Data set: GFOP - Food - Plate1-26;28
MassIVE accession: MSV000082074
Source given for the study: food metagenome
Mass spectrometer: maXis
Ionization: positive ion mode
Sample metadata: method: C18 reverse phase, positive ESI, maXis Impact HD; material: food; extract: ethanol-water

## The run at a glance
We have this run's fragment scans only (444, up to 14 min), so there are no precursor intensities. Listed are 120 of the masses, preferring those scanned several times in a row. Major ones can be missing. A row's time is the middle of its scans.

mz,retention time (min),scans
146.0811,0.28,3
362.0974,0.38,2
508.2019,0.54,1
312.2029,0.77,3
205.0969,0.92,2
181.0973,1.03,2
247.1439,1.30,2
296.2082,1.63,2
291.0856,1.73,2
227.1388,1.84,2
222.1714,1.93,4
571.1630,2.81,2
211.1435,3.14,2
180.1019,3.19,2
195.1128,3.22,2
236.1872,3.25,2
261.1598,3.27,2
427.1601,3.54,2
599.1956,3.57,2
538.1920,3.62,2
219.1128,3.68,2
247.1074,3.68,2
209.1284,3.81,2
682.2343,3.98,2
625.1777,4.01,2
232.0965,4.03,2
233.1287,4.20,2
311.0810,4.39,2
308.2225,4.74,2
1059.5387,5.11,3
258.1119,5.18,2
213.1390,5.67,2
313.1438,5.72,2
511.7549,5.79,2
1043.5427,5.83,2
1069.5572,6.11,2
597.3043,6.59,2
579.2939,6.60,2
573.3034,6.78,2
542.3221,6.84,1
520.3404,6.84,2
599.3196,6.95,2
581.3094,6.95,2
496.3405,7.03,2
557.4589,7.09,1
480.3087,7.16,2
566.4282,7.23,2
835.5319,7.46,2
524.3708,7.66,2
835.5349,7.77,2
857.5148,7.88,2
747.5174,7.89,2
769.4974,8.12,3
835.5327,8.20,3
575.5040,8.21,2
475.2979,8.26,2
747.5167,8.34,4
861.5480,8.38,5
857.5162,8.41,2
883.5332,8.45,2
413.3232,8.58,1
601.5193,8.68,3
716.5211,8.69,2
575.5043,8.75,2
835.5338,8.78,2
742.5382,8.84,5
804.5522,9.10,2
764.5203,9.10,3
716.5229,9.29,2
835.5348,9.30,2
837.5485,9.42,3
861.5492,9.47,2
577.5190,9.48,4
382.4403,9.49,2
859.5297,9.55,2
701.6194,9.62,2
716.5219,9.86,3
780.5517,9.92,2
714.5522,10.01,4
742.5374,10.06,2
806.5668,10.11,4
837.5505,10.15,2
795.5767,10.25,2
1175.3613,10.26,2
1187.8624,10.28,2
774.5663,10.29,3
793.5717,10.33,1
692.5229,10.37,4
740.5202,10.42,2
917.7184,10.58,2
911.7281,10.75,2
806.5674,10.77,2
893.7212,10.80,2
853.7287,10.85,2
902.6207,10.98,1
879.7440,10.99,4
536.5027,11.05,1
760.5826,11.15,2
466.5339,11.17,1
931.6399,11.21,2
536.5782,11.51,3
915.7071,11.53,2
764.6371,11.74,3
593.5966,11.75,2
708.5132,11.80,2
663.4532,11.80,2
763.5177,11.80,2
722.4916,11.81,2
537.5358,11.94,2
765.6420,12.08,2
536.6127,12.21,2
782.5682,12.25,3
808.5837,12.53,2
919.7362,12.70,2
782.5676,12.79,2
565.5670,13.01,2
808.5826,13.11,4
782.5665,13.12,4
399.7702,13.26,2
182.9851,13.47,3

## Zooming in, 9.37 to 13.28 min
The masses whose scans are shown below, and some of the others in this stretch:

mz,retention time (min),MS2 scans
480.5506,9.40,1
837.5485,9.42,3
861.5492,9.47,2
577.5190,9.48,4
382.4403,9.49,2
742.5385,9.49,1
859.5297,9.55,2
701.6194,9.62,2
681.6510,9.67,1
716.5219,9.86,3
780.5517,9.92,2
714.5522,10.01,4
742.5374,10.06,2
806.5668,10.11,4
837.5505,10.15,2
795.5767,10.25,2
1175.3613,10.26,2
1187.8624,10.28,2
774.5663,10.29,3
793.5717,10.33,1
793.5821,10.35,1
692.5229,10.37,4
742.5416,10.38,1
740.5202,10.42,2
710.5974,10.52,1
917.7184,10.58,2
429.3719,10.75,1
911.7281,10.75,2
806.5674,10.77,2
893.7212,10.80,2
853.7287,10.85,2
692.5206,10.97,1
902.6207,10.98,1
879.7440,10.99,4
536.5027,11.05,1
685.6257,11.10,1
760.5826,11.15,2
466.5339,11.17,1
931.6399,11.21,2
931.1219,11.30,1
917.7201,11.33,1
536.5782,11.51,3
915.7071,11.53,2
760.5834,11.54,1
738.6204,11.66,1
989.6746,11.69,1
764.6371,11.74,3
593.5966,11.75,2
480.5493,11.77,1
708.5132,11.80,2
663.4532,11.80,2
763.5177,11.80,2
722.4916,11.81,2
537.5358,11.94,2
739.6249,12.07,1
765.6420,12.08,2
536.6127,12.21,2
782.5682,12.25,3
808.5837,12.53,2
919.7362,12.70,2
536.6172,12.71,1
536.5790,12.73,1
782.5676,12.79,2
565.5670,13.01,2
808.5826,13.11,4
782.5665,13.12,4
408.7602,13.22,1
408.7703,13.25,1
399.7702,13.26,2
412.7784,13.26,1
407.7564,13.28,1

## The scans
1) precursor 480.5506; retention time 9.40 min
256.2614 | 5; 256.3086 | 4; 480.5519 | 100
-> Best ion formula, uncertain: C33H70N+.

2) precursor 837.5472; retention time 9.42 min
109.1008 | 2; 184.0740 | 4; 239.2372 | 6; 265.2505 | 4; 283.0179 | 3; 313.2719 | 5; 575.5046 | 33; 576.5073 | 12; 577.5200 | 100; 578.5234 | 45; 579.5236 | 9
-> Likely formula C43H81O13P ([M+H]+, ion C43H82O13P+). Confidence 0.99. Likely class: Glycerophospholipids.
Assigned peaks: 577.5200 C37H69O4+; 575.5046 C37H67O4+; 239.2372 C16H31O+

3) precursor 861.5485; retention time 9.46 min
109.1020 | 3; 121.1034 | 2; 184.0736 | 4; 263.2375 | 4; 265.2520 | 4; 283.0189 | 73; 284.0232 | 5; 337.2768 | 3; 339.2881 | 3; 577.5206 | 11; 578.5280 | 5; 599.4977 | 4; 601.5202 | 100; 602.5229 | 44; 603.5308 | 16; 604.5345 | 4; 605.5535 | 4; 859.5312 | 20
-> Likely formula C45H81O13P ([M+H]+, ion C45H82O13P+).

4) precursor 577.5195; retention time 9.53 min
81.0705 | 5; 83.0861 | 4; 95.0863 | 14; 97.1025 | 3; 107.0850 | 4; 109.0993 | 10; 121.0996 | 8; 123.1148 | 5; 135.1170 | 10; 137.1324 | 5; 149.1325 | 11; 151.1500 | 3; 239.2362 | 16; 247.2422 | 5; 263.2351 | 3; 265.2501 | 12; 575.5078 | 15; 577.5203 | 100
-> Best ion formula, uncertain: C37H69O4+.
Assigned peaks: 577.5203 precursor; 247.2422 C18H31+; 239.2362 C16H31O+; 149.1325 C11H17+; 137.1324 C10H17+; 135.1170 C10H15+; 107.0850 C8H11+; 95.0863 C7H11+; 83.0861 C6H11+; 81.0705 C6H9+

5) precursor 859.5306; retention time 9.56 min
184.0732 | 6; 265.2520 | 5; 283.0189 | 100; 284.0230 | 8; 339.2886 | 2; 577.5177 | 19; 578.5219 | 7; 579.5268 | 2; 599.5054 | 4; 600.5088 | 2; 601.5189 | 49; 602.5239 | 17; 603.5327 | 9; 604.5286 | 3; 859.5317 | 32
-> Likely formula C43H81O13P ([M+Na]+, ion C43H81NaO13P+). Confidence 0.94. Likely class: Glycerophospholipids.
Assigned peaks: 859.5317 precursor; 283.0189 C6H13NaO9P+; 265.2520 C18H33O+

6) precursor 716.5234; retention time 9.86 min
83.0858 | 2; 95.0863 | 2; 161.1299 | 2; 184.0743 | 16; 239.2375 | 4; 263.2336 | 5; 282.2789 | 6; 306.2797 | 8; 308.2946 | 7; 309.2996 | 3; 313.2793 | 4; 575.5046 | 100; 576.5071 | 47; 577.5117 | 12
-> Composition C39H75NO8P+; not identified further. Confidence 1.00.
Assigned peaks: 575.5046 C37H67O4+; 308.2946 C20H38NO+; 306.2797 C20H36NO+; 282.2789 C18H36NO+; 239.2375 C16H31O+; 184.0743 C5H15NO4P+

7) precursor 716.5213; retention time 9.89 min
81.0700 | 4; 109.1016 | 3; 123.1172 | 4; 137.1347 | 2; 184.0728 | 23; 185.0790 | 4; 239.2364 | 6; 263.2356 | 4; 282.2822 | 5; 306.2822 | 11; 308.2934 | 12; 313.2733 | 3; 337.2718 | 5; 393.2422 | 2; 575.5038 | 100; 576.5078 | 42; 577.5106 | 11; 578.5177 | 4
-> Composition C39H75NO8P+; not identified further. Confidence 1.00.
Assigned peaks: 575.5038 C37H67O4+; 308.2934 C20H38NO+; 239.2364 C16H31O+; 184.0728 C5H15NO4P+

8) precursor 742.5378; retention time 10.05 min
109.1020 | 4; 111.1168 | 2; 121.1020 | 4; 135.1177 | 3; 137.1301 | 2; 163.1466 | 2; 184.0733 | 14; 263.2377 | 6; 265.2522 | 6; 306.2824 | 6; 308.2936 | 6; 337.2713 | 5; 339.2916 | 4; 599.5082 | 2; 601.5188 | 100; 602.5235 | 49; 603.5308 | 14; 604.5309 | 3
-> Composition C41H77NO8P+; not identified further. Confidence 1.00.
Assigned peaks: 601.5188 C39H69O4+; 308.2936 C20H38NO+; 265.2522 C18H33O+; 263.2377 C18H31O+; 184.0733 C5H15NO4P+; 109.1020 C8H13+

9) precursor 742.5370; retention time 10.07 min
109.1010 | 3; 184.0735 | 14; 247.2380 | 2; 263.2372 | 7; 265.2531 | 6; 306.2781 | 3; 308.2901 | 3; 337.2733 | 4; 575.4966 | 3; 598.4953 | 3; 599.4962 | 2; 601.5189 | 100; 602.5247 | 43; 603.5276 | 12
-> Composition C41H77NO8P+; not identified further. Confidence 1.00.
Assigned peaks: 601.5189 C39H69O4+; 265.2531 C18H33O+; 263.2372 C18H31O+; 184.0735 C5H15NO4P+

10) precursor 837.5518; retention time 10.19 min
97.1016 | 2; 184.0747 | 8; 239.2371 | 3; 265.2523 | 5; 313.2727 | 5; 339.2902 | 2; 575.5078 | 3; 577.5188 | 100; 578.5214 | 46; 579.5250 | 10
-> Likely formula C43H81O13P ([M+H]+, ion C43H82O13P+). Confidence 0.99.
Assigned peaks: 577.5188 C37H69O4+; 313.2727 C19H37O3+; 265.2523 C18H33O+

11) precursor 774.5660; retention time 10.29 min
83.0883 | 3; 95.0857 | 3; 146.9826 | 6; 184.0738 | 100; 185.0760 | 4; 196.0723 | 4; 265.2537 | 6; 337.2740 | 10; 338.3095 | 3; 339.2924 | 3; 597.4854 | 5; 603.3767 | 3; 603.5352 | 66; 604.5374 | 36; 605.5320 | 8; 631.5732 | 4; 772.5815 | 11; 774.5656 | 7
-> Tentatively CCCCCCCCC=CCCCCCCCCCC(=O)OCC(COP(=O)(O)OCCNC(=O)CCCCCCCCCCCCC)OC(=O)CC or a related isomer (C42H80NO9P, [M+H]+). Confidence 0.51.
Assigned peaks: 774.5656 precursor; 603.5352 C39H71O4+; 337.2740 C21H37O3+; 265.2537 C18H33O+; 184.0738 C5H15NO4P+

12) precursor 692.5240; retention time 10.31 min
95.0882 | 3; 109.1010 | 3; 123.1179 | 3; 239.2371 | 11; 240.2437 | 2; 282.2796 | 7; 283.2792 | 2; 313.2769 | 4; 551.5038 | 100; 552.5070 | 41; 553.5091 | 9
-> [M+H]+ of PE 32:0, C37H74NO8P (rule-based lipid annotation).
Assigned peaks: 551.5038 C35H67O4+; 282.2796 C18H36NO+; 239.2371 C16H31O+

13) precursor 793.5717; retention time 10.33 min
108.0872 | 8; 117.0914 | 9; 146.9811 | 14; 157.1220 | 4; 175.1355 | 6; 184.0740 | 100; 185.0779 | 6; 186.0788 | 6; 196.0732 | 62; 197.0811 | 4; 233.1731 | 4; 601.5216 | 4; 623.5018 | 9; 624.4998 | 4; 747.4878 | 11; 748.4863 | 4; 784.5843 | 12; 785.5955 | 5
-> Best ion formula, uncertain: C41H82N2O10P+. Confidence 0.61.
Assigned peaks: 197.0811 C10H13O4+; 196.0732 C6H15NO4P+; 184.0740 C5H15NO4P+; 117.0914 C6H13O2+

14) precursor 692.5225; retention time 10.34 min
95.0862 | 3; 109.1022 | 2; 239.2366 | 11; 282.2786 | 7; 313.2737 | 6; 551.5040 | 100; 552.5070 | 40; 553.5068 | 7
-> phosphatidylethanolamine; PE 32:0; C37H74NO8P; [M+H]+. Sum composition; the individual chains are not resolved.
Assigned peaks: 551.5040 C35H67O4+; 313.2737 C19H37O3+; 282.2786 C18H36NO+; 239.2366 C16H31O+

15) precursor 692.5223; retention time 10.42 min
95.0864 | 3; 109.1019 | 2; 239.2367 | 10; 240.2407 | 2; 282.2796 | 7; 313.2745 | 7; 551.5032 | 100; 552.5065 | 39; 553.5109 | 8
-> Level 3: PE 32:0 | C37H74NO8P | [M+H]+. Sum composition; the individual chains are not resolved.
Assigned peaks: 551.5032 C35H67O4+; 313.2745 C19H37O3+; 282.2796 C18H36NO+; 239.2367 C16H31O+

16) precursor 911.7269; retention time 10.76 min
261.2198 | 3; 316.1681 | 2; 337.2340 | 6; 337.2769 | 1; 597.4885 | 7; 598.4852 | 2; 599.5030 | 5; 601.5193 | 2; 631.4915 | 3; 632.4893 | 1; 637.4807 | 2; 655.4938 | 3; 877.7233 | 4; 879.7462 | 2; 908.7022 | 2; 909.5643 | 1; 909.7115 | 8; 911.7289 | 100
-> Unassigned.

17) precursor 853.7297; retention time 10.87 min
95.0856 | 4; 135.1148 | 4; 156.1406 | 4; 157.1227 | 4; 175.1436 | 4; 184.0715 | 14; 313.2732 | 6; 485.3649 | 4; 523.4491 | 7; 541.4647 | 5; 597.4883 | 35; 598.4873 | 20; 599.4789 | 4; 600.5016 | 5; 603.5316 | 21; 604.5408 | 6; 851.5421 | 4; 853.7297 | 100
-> Fragments with one fitting formula: 157.1227 C9H17O2+, 95.0856 C7H11+.

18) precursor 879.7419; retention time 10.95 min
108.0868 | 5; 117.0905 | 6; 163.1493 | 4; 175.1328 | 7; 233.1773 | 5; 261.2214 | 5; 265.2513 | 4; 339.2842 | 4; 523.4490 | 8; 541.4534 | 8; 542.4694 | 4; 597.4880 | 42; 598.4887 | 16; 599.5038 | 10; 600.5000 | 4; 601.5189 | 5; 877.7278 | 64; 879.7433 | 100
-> Best ion formula, uncertain: C57H99O6+.

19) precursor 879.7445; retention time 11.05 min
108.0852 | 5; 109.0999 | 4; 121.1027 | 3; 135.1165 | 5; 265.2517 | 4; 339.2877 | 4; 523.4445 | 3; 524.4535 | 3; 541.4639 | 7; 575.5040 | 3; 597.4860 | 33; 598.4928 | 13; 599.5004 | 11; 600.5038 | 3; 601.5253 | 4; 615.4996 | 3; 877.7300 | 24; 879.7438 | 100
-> Likely formula C57H98O6 ([M+H]+, ion C57H99O6+). Confidence 1.00. Likely class: Glycerolipids.
Assigned peaks: 879.7438 precursor; 615.4996 C39H67O5+; 598.4928 C39H66O4+•; 597.4860 C39H65O4+; 575.5040 C37H67O4+; 541.4639 C36H61O3+; 265.2517 C18H33O+; 135.1165 C10H15+

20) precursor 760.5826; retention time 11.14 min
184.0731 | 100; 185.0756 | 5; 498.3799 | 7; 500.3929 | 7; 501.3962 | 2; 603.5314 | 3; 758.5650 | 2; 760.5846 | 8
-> Fragments are those of a phosphatidylcholine. Mass fits PC 34:1, C42H82NO8P, as [M+H]+. Sum composition; the individual chains are not resolved.
Assigned peaks: 760.5846 precursor; 184.0731 C5H15NO4P+

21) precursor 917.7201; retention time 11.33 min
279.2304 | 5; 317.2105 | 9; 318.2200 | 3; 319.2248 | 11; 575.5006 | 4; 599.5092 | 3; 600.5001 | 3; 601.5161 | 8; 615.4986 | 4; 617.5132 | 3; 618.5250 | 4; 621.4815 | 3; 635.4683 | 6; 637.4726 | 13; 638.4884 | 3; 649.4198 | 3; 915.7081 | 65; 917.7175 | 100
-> Best ion formula, uncertain: C57H98NaO7+.

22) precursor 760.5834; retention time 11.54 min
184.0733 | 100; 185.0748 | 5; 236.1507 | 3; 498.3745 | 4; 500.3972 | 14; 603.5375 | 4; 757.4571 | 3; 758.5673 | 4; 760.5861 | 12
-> PC 34:1, C42H82NO8P, [M+H]+; phosphatidylcholine by its class-specific fragments.
Assigned peaks: 760.5861 precursor; 184.0733 C5H15NO4P+

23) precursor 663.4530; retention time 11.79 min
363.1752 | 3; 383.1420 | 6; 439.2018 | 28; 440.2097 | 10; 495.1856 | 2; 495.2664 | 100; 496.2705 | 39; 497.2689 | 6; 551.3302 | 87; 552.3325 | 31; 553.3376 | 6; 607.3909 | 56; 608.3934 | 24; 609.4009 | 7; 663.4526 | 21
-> Putatively Tris(2,4-di-tert-butylphenyl)phosphate (C42H63O4P, [M+H]+): CC(C)(C)c1ccc(OP(=O)(Oc2ccc(C(C)(C)C)cc2C(C)(C)C)Oc2ccc(C(C)(C)C)cc2C(C)(C)C)c(C(C)(C)C)c1.
Assigned peaks: 663.4526 precursor; 607.3909 C38H56O4P+; 551.3302 C34H48O4P+; 495.2664 C30H40O4P+; 440.2097 C26H33O4P+•; 439.2018 C26H32O4P+; 383.1420 C22H24O4P+

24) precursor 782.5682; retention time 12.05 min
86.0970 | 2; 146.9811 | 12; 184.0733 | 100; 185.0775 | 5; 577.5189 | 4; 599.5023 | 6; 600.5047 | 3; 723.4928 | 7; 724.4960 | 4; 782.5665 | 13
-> Composition C42H82NNaO8P+; not identified further. Confidence 0.97.
Assigned peaks: 782.5665 precursor; 723.4928 C39H73NaO8P+; 146.9811 C2H5NaO4P+

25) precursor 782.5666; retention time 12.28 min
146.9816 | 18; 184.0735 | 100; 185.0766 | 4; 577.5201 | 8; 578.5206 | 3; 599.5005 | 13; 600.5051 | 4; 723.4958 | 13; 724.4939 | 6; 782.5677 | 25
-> Composition C42H82NNaO8P+; not identified further. Confidence 0.97.
Assigned peaks: 782.5677 precursor; 723.4958 C39H73NaO8P+; 599.5005 C37H68NaO4+; 577.5201 C37H69O4+; 146.9816 C2H5NaO4P+

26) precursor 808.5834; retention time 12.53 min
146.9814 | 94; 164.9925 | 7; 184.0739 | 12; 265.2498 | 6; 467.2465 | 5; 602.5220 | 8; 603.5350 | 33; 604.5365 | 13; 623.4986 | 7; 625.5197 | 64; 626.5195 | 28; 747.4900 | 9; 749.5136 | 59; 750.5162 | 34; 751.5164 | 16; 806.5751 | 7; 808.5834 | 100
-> Likely formula C44H84NO8P ([M+Na]+, ion C44H84NNaO8P+). Confidence 0.70. Likely class: Glycerophospholipids.
Assigned peaks: 808.5834 precursor; 750.5162 C41H76NaO8P+•; 265.2498 C16H34NaO+; 164.9925 C2H7NaO5P+; 146.9814 C2H5NaO4P+

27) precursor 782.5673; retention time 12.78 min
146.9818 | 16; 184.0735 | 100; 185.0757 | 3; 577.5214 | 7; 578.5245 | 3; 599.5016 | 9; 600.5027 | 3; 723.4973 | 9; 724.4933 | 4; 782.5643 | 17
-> Composition C42H82NNaO8P+; not identified further. Confidence 0.97. Likely class: Glycerophospholipids.
Assigned peaks: 782.5643 precursor; 723.4973 C39H73NaO8P+; 146.9818 C2H5NaO4P+

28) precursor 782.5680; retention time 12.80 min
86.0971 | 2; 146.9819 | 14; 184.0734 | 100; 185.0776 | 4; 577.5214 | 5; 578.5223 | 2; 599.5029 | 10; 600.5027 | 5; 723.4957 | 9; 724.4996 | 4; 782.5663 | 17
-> Composition C42H82NNaO8P+; not identified further. Confidence 0.97. Likely class: Glycerophospholipids.
Assigned peaks: 782.5663 precursor; 723.4957 C39H73NaO8P+; 146.9819 C2H5NaO4P+

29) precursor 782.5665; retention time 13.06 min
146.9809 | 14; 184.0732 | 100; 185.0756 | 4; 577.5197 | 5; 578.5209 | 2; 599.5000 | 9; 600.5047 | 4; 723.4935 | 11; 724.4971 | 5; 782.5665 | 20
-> Composition C42H82NNaO8P+; not identified further. Confidence 0.97. Likely class: Glycerophospholipids.
Assigned peaks: 782.5665 precursor; 723.4935 C39H73NaO8P+; 599.5000 C37H68NaO4+; 146.9809 C2H5NaO4P+

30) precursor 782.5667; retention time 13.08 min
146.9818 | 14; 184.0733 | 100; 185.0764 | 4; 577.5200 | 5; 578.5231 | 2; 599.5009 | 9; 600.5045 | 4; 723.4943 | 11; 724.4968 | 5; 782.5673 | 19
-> Composition C42H82NNaO8P+; not identified further. Confidence 0.97.
Assigned peaks: 782.5673 precursor; 723.4943 C39H73NaO8P+; 577.5200 C37H69O4+; 146.9818 C2H5NaO4P+

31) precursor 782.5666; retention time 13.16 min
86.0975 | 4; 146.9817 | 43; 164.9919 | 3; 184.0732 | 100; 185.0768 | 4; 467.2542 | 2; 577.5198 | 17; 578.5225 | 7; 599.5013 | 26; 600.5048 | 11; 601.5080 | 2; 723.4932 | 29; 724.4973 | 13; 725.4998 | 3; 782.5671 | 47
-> Composition C42H82NNaO8P+; not identified further. Confidence 0.97.
Assigned peaks: 782.5671 precursor; 723.4932 C39H73NaO8P+; 577.5198 C37H69O4+; 146.9817 C2H5NaO4P+

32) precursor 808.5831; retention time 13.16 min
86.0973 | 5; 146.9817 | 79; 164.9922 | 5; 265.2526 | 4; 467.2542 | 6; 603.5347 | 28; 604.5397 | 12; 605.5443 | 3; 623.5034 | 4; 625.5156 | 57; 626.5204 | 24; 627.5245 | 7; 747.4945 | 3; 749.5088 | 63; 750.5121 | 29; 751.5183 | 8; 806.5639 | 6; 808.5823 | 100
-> Likely formula C44H84NO8P ([M+Na]+, ion C44H84NNaO8P+). Confidence 0.71.
Assigned peaks: 808.5823 precursor; 749.5088 C41H75NaO8P+; 467.2542 C23H41NaO6P+; 265.2526 C18H33O+; 164.9922 C2H7NaO5P+; 146.9817 C2H5NaO4P+; 86.0973 C5H12N+

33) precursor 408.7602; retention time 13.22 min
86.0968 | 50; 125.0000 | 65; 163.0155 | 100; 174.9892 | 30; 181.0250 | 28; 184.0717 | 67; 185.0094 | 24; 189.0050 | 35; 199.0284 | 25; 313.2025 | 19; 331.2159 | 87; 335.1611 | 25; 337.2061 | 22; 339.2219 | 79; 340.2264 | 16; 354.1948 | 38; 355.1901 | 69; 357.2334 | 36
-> Fragments with one fitting formula: 86.0968 C5H12N+.

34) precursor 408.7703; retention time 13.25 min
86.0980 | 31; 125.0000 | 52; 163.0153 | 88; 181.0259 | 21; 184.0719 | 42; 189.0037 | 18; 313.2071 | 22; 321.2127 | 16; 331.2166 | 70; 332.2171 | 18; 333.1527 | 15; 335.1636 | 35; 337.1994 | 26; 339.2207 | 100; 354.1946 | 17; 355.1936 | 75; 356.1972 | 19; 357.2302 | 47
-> Unassigned.

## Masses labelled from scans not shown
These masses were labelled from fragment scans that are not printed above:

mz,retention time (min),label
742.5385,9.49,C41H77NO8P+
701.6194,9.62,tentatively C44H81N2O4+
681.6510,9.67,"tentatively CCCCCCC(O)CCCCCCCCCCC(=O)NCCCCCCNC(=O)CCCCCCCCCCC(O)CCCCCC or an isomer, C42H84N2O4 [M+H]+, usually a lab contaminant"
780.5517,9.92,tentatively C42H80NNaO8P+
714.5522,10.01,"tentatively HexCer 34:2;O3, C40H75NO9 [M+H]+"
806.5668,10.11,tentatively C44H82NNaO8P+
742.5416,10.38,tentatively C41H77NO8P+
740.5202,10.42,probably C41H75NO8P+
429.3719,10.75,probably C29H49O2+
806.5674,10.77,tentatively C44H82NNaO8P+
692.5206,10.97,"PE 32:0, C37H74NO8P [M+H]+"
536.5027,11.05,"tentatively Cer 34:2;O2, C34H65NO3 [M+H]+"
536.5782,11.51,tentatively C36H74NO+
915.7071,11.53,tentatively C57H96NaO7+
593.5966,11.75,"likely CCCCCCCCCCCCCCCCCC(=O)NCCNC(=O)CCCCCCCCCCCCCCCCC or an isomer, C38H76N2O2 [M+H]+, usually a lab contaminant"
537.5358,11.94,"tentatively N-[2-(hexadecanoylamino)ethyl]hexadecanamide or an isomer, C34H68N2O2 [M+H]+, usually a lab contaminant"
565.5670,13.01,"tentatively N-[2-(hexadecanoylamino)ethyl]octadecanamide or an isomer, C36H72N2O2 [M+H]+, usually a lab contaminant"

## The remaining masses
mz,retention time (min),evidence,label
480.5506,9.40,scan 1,tentatively C33H70N+
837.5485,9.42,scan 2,probably C43H81O13P [M+H]+
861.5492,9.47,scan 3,probably C45H81O13P [M+H]+
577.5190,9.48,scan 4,tentatively C37H69O4+
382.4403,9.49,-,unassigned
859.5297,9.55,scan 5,probably C43H81O13P [M+Na]+
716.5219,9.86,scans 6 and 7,C39H75NO8P+
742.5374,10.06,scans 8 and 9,C41H77NO8P+
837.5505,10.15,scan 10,probably C43H81O13P [M+H]+
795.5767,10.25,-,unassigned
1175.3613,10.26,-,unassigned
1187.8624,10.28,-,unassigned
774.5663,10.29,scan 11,"tentatively CCCCCCCCC=CCCCCCCCCCC(=O)OCC(COP(=O)(O)OCCNC(=O)CCCCCCCCCCCCC)OC(=O)CC or an isomer, C42H80NO9P [M+H]+"
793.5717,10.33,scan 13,tentatively C41H82N2O10P+
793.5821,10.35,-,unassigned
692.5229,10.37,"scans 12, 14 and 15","PE 32:0, C37H74NO8P [M+H]+"
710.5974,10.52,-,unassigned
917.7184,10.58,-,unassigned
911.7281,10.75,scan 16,unassigned
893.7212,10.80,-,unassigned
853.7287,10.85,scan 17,unassigned
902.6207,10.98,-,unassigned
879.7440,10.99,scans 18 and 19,probably C57H98O6 [M+H]+
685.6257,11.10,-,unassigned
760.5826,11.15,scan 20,"PC 34:1, C42H82NO8P [M+H]+"
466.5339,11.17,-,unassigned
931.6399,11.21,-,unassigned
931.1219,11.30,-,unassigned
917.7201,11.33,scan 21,tentatively C57H98NaO7+
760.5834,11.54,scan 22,"PC 34:1, C42H82NO8P [M+H]+"
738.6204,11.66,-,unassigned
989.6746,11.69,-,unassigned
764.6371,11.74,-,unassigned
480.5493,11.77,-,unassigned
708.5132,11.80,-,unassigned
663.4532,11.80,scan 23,"putatively Tris(2,4-di-tert-butylphenyl)phosphate, C42H63O4P [M+H]+, usually a lab contaminant"
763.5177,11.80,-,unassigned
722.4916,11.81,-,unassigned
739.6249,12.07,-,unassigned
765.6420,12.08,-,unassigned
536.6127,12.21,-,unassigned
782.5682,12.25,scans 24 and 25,C42H82NNaO8P+
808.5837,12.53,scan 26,probably C44H84NO8P [M+Na]+
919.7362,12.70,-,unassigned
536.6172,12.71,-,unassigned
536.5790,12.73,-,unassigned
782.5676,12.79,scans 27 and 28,C42H82NNaO8P+
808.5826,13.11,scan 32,probably C44H84NO8P [M+Na]+
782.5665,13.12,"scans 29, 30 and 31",C42H82NNaO8P+
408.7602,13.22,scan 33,unassigned
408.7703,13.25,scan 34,unassigned
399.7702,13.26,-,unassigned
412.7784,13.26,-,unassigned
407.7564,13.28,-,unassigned